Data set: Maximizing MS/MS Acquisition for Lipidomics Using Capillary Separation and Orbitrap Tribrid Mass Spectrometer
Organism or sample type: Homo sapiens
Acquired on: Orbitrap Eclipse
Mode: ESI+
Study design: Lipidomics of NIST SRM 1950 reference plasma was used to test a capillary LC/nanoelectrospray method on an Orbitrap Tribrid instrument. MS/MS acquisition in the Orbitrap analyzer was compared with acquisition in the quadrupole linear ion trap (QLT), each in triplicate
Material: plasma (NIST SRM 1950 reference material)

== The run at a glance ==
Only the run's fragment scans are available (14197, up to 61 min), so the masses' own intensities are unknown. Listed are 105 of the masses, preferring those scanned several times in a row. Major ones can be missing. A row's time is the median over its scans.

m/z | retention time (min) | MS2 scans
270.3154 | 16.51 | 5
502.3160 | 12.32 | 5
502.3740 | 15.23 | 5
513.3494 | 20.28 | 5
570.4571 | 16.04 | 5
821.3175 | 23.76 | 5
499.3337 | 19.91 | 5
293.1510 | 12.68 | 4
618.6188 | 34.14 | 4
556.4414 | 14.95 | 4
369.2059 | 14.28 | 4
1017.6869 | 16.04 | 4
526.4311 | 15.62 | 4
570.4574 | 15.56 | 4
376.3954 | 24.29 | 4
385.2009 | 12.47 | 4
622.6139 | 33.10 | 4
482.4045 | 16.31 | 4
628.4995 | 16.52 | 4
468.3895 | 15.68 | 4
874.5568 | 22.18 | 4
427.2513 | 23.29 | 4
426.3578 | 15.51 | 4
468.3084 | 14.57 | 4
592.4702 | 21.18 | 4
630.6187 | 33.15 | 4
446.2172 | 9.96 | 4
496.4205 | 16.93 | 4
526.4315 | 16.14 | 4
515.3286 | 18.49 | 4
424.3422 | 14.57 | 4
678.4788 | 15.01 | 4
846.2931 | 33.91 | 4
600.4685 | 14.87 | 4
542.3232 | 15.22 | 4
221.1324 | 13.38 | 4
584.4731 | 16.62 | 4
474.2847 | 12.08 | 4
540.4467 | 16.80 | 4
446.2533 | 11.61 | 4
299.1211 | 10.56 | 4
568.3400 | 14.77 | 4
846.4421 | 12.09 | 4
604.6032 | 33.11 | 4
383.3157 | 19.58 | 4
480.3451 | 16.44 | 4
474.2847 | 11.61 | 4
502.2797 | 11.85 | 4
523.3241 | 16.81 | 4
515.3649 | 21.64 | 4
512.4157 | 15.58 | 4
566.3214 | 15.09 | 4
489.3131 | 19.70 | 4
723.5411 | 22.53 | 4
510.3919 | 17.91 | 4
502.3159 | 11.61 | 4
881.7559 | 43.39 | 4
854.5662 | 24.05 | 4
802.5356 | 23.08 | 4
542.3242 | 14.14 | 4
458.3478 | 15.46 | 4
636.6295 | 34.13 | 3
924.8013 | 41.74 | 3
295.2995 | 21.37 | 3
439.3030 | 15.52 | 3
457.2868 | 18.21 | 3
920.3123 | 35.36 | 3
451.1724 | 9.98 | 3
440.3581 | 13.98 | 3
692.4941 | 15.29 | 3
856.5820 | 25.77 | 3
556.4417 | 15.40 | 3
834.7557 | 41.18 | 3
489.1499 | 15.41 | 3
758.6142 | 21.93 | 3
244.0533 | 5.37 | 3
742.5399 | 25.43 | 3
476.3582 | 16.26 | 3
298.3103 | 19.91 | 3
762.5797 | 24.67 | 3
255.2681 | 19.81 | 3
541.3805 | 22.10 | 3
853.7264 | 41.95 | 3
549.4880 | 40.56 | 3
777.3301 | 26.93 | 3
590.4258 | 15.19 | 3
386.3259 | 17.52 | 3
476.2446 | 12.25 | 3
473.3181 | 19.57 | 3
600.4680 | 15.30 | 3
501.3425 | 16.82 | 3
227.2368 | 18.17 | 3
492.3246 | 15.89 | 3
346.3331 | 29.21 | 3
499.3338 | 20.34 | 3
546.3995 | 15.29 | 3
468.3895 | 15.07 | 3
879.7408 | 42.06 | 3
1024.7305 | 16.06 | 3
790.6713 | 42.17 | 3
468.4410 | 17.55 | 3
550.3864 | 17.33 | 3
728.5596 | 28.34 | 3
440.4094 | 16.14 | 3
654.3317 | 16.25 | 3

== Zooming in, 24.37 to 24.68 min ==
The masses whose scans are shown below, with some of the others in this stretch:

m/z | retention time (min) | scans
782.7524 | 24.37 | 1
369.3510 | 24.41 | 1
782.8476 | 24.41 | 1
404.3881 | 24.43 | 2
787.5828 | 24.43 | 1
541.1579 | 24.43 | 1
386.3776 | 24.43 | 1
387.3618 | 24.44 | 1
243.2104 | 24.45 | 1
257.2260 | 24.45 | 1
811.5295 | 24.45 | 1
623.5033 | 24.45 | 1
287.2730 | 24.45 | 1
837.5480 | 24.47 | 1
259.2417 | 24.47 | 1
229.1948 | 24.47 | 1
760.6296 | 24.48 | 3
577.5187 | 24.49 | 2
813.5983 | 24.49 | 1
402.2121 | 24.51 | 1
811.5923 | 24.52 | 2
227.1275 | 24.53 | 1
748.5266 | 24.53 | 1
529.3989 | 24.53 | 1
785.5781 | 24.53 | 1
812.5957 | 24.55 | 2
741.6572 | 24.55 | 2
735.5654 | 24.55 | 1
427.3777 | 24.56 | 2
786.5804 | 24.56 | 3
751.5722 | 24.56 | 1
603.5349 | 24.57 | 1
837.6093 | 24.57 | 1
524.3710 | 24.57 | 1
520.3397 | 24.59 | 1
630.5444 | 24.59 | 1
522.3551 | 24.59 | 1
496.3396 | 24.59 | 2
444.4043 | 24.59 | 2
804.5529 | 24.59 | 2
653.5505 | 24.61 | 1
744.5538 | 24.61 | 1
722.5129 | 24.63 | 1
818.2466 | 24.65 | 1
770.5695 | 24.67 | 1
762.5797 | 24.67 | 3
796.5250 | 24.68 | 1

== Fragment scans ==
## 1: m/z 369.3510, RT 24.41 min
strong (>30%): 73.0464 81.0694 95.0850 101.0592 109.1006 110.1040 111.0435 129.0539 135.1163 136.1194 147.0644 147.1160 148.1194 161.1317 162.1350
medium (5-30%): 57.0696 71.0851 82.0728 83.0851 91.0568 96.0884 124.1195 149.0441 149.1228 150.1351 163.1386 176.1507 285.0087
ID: Ion formula probably C27H45+. Another ion of the same compound would help confirm this. Some main peaks are unassigned, so the spectrum may be mixed.

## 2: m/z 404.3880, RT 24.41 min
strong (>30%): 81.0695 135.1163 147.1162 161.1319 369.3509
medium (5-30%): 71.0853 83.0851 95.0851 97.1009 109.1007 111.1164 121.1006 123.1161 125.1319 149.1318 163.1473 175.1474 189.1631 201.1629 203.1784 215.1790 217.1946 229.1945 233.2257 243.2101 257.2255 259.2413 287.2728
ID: Precursor loses H2O + NH3 to 369.3509. Ranked ion formulas (unconfirmed): C27H50NO+, score 0.70. If right, neutral C27H49NO, [M+H]+. Assuming C27H50NO+: assigned ions: 369.3509 C27H45+, 287.2728 C21H35+, 259.2413 C19H31+, 233.2257 C17H29+, 217.1946 C16H25+, 215.1790 C16H23+, 203.1784 C15H23+, 201.1629 C15H21+, 189.1631 C14H21+, 175.1474 C13H19+, 163.1473 C12H19+, 161.1319 C12H17+, 149.1318 C11H17+, 147.1162 C11H15+, 135.1163 C10H15+, 125.1319 C9H17+, 123.1161 C9H15+, 121.1006 C9H13+, 111.1164 C8H15+, 109.1007 C8H13+, 97.1009 C7H13+, 95.0851 C7H11+, 83.0851 C6H11+, 81.0695 C6H9+, 71.0853 C5H11+.

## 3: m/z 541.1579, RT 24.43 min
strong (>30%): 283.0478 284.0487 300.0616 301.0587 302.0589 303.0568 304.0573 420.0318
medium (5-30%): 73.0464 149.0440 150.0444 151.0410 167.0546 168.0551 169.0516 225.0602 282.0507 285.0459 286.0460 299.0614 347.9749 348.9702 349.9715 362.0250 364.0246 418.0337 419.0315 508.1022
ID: By mass alone: 168.0551 C10H6N3+, 149.0440 C5H9O5+.

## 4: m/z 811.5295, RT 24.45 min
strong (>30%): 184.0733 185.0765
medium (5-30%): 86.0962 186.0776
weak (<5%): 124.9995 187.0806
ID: Ion formula probably C44H77NO10P+. What was isolated is the M+1 isotope of that ion. Confidence 0.69.

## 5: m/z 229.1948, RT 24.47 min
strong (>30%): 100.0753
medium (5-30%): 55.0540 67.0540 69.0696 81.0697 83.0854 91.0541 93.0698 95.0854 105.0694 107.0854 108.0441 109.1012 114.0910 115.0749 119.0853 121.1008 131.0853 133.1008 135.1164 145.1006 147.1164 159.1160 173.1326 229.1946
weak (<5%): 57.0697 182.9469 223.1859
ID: Ion formula probably C17H25+. The call may need more than this one scan.

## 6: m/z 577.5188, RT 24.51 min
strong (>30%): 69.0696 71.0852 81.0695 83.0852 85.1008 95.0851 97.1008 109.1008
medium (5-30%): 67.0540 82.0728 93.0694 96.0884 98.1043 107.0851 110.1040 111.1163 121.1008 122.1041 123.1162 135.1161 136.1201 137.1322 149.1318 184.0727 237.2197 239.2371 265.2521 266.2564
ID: Ion C37H69O4+, likely [M+H-H2O]+ of C37H70O5; structure open. Confidence 0.92.
Peaks:
- 67.0540: C5H7+
- 69.0696: C5H9+
- 71.0852: C5H11+
- 81.0695: C6H9+
- 83.0852: C6H11+
- 85.1008: C6H13+
- 93.0694: C7H9+
- 95.0851: C7H11+
- 97.1008: C7H13+
- 107.0851: C8H11+
- 109.1008: C8H13+
- 111.1163: C8H15+
- 121.1008: C9H13+
- 123.1162: C9H15+
- 135.1161: C10H15+
- 137.1322: C10H17+
- 149.1318: C11H17+
- 237.2197: C16H29O+
- 239.2371: C16H31O+
- 265.2521: C18H33O+

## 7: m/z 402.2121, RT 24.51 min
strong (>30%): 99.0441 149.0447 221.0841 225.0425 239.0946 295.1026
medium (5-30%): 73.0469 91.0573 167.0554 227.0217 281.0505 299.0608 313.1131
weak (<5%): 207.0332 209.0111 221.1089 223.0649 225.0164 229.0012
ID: Likely siloxane background ion. Confidence 0.95.

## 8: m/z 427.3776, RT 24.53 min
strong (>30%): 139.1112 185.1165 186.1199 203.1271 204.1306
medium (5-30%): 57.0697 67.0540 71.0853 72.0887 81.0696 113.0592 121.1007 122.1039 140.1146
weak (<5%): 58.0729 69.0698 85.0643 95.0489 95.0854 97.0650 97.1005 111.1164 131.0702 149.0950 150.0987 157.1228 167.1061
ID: Ion C26H51O4+, likely [M+H]+ of C26H50O4; structure open. Confidence 0.99.
Ranked candidates for C26H50O4 [M+H]+:
- bis (2ethylhexyl) sebacate, CCCCC(CC)COC(=O)CCCCCCCCC(=O)OCC(CC)CCCC: 0.10
- Dioctyl sebacate, CCCCCCCCOC(=O)CCCCCCCCC(=O)OCCCCCCCC: 0.10
- bis(6-methylheptyl) decanedioate, CC(C)CCCCCOC(=O)CCCCCCCCC(=O)OCCCCCC(C)C: 0.03
- something else: 0.77
Peaks:
- 57.0697: C4H9+
- 67.0540: C5H7+
- 69.0698: C5H9+
- 71.0853: C5H11+
- 81.0696: C6H9+
- 85.0643: C5H9O+
- 113.0592: C6H9O2+
- 121.1007: C9H13+
- 139.1112: C9H15O+
- 149.0950: C10H13O+
- 185.1165: C10H17O3+
- 203.1271: C10H19O4+

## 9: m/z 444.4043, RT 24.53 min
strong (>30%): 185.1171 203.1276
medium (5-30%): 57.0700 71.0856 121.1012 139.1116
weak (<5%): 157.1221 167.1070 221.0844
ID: The ion is C26H54NO4+. Confidence 1.00.
Peaks:
- 57.0700: C4H9+
- 71.0856: C5H11+
- 121.1012: C9H13+
- 139.1116: C9H15O+
- 185.1171: C10H17O3+
- 203.1276: C10H19O4+

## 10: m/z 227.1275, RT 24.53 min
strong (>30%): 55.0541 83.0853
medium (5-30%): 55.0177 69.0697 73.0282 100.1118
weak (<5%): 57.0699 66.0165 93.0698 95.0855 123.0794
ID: Ion C12H19O4+, likely [M+H]+ of C12H18O4; structure open. Confidence 0.98.
Ranked candidates for C12H18O4 [M+H]+:
- 1,6-Bis(acryloyloxy)hexane, C=CC(=O)OCCCCCCOC(=O)C=C: 0.49
- (3-methyl-5-prop-2-enoyloxypentyl) prop-2-enoate, C=CC(=O)OCCC(C)CCOC(=O)C=C: 0.07
- 2-prop-2-enoyloxyhexyl prop-2-enoate, C=CC(=O)OCC(CCCC)OC(=O)C=C: 0.04
- 5-prop-2-enoyloxyhexyl prop-2-enoate, C=CC(=O)OCCCCC(C)OC(=O)C=C: 0.04
- something else: 0.36
Peaks:
- 55.0177: C3H3O+ loss of C9H16O3
- 55.0541: C4H7+ loss of C8H12O4
- 57.0699: C4H9+ loss of C8H10O4
- 69.0697: C5H9+ loss of C7H10O4
- 73.0282: C3H5O2+ loss of C9H14O2
- 83.0853: C6H11+ loss of C6H8O4

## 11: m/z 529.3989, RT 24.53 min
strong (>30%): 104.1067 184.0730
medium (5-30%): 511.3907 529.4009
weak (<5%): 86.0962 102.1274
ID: Ranked ion formulas (unconfirmed): C32H53N2O4+, score 0.64; C25H58N2O7P+, score 0.26. Assuming C32H53N2O4+: fragments: 104.1067 C5H14NO+, 86.0962 C5H12N+.

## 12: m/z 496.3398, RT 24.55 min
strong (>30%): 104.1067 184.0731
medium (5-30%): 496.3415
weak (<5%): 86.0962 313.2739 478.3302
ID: Level 3: LPC 16:0 | C24H50NO7P | [M+H]+.
Peaks:
- 86.0962: C5H12N+
- 104.1067: C5H14NO+
- 184.0731: C5H15NO4P+
- 496.3415: C24H51NO7P+ (precursor)

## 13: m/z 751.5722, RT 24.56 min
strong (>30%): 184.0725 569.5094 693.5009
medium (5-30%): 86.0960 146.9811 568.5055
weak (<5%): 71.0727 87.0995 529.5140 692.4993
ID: Ion formula probably C41H81N2NaO6P+.

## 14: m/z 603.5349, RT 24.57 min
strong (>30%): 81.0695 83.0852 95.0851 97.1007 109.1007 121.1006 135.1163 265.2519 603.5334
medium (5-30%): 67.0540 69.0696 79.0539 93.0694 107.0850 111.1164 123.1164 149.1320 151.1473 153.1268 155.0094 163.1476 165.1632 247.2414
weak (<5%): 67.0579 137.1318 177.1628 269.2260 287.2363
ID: Ion C39H71O4+, likely [M+H-H2O]+ of C39H72O5; structure open. Confidence 0.92.
Peaks:
- 67.0540: C5H7+
- 69.0696: C5H9+
- 79.0539: C6H7+
- 81.0695: C6H9+
- 83.0852: C6H11+
- 93.0694: C7H9+
- 95.0851: C7H11+
- 97.1007: C7H13+
- 107.0850: C8H11+
- 109.1007: C8H13+
- 111.1164: C8H15+
- 121.1006: C9H13+
- 123.1164: C9H15+
- 135.1163: C10H15+
- 137.1318: C10H17+
- 149.1320: C11H17+
- 151.1473: C11H19+
- 153.1268: C10H17O+
- 163.1476: C12H19+
- 165.1632: C12H21+
- 177.1628: C13H21+
- 247.2414: C18H31+
- 265.2519: C18H33O+
- 269.2260: C20H29+
- 287.2363: C20H31O+
- 603.5334: C39H71O4+ (precursor)

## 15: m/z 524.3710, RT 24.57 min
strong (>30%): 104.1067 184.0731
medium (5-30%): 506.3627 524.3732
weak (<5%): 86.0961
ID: LPC 18:0, C26H54NO7P, [M+H]+; lysophosphatidylcholine by its class-specific fragments.
Peaks:
- 86.0961: C5H12N+
- 104.1067: C5H14NO+
- 184.0731: C5H15NO4P+
- 524.3732: C26H55NO7P+ (precursor)

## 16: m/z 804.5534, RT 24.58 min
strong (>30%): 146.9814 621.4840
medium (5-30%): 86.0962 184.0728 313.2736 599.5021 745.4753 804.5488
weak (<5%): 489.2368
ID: Ion C44H80NNaO8P+, likely [M+Na]+ of C44H80NO8P; structure open. Confidence 0.94.
Peaks:
- 86.0962: C5H12N+
- 146.9814: C2H5NaO4P+
- 313.2736: C19H37O3+
- 489.2368: C25H39NaO6P+
- 599.5021: C39H67O4+
- 745.4753: C41H71NaO8P+ loss of C3H9N
- 804.5488: C44H80NNaO8P+ (precursor)

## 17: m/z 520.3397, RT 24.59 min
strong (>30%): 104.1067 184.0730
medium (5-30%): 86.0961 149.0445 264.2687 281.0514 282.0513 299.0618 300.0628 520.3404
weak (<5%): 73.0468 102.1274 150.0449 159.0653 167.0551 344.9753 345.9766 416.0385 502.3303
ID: Level 3: LPC 18:2 | C26H50NO7P | [M+H]+.
Peaks:
- 86.0961: C5H12N+
- 104.1067: C5H14NO+
- 184.0730: C5H15NO4P+
- 264.2687: C18H34N+
- 520.3404: C26H51NO7P+ (precursor)

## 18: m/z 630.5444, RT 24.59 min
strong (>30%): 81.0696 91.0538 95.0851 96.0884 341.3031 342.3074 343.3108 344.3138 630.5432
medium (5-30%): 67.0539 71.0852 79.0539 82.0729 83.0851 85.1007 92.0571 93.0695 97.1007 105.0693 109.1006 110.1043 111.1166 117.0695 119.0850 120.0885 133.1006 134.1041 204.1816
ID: By mass alone: 133.1006 C10H13+, 119.0850 C9H11+, 117.0695 C9H9+, 111.1166 C8H15+, 109.1006 C8H13+, 105.0693 C8H9+, 97.1007 C7H13+, 95.0851 C7H11+, 93.0695 C7H9+, 91.0538 C7H7+, 85.1007 C6H13+, 83.0851 C6H11+, 81.0696 C6H9+, 79.0539 C6H7+, 71.0852 C5H11+, 67.0539 C5H7+.

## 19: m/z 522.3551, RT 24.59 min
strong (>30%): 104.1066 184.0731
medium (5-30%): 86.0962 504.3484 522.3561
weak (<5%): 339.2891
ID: LPC 18:1, C26H52NO7P, [M+H]+; lysophosphatidylcholine by its class-specific fragments.
Peaks:
- 86.0962: C5H12N+
- 104.1066: C5H14NO+
- 184.0731: C5H15NO4P+
- 522.3561: C26H53NO7P+ (precursor)

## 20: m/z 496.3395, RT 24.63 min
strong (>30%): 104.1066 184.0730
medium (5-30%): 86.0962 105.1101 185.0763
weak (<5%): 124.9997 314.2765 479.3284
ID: Fragments are those of a lysophosphatidylcholine. Mass fits LPC 16:0, C24H50NO7P, as [M+H]+.
Peaks:
- 86.0962: C5H12N+
- 104.1066: C5H14NO+
- 184.0730: C5H15NO4P+

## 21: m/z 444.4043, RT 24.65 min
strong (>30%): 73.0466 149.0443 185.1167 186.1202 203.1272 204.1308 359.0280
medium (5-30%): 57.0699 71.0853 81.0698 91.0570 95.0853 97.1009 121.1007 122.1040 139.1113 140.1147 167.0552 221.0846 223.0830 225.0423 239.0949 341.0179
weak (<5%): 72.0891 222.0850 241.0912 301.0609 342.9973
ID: Ion C26H54NO4+, likely [M+NH4]+ of C26H50O4; structure open. Some main peaks are unassigned, so the spectrum may be mixed.

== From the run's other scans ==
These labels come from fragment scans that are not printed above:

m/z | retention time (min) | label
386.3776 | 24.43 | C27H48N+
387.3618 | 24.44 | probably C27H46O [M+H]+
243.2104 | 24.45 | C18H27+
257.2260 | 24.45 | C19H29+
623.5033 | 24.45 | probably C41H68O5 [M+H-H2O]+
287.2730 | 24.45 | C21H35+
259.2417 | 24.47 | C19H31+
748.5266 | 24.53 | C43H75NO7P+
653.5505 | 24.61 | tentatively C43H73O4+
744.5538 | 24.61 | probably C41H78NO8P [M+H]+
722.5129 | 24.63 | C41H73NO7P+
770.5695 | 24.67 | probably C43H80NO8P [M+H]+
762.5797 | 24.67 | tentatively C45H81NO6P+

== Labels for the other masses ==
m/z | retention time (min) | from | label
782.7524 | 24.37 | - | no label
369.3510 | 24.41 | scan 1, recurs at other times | tentatively C27H45+ (the spectrum may be mixed) (perhaps background, or a peak's tail)
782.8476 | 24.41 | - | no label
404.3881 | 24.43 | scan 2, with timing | probably [M+NH4]+ of the molecule that gives 387.3618 (C27H46O)
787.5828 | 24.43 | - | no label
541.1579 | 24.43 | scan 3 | no label
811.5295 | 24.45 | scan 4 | perhaps an isotope peak of C44H77NO10P+
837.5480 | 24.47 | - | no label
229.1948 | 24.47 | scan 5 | tentatively C17H25+
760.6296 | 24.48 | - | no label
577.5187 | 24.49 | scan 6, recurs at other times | probably C37H70O5 [M+H-H2O]+ (perhaps background, or a peak's tail)
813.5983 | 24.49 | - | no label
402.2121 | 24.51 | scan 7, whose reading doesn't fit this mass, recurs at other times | no label (perhaps background, or a peak's tail)
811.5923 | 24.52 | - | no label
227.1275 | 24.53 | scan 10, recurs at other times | probably C12H18O4 [M+H]+ (perhaps background, or a peak's tail)
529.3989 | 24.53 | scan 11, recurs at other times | no label (perhaps background, or a peak's tail)
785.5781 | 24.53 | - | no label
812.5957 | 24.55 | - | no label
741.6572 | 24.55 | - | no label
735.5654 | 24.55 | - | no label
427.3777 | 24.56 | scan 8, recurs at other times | probably C26H50O4 [M+H]+ (perhaps background, or a peak's tail)
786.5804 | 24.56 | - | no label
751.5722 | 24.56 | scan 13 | tentatively C41H81N2NaO6P+
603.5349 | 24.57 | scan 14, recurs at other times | probably C39H72O5 [M+H-H2O]+ (perhaps background, or a peak's tail)
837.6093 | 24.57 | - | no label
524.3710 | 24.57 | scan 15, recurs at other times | LPC 18:0, C26H54NO7P [M+H]+ (perhaps background, or a peak's tail)
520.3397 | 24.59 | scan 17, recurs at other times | LPC 18:2, C26H50NO7P [M+H]+ (perhaps background, or a peak's tail)
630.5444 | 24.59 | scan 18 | no label
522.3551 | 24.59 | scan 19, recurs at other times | LPC 18:1, C26H52NO7P [M+H]+ (perhaps background, or a peak's tail)
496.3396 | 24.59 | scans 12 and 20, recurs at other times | LPC 16:0, C24H50NO7P [M+H]+ (perhaps background, or a peak's tail)
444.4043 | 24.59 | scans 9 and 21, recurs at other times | probably C26H50O4 [M+NH4]+ (the spectrum may be mixed) (perhaps background, or a peak's tail)
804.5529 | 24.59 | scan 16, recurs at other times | probably C44H80NO8P [M+Na]+ (perhaps background, or a peak's tail)
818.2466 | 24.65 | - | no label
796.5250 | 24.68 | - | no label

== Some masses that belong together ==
- At 24.44 min, 2 masses probably come from one molecule, C27H46O: 387.3618 [M+H]+ and 404.3881 [M+NH4]+.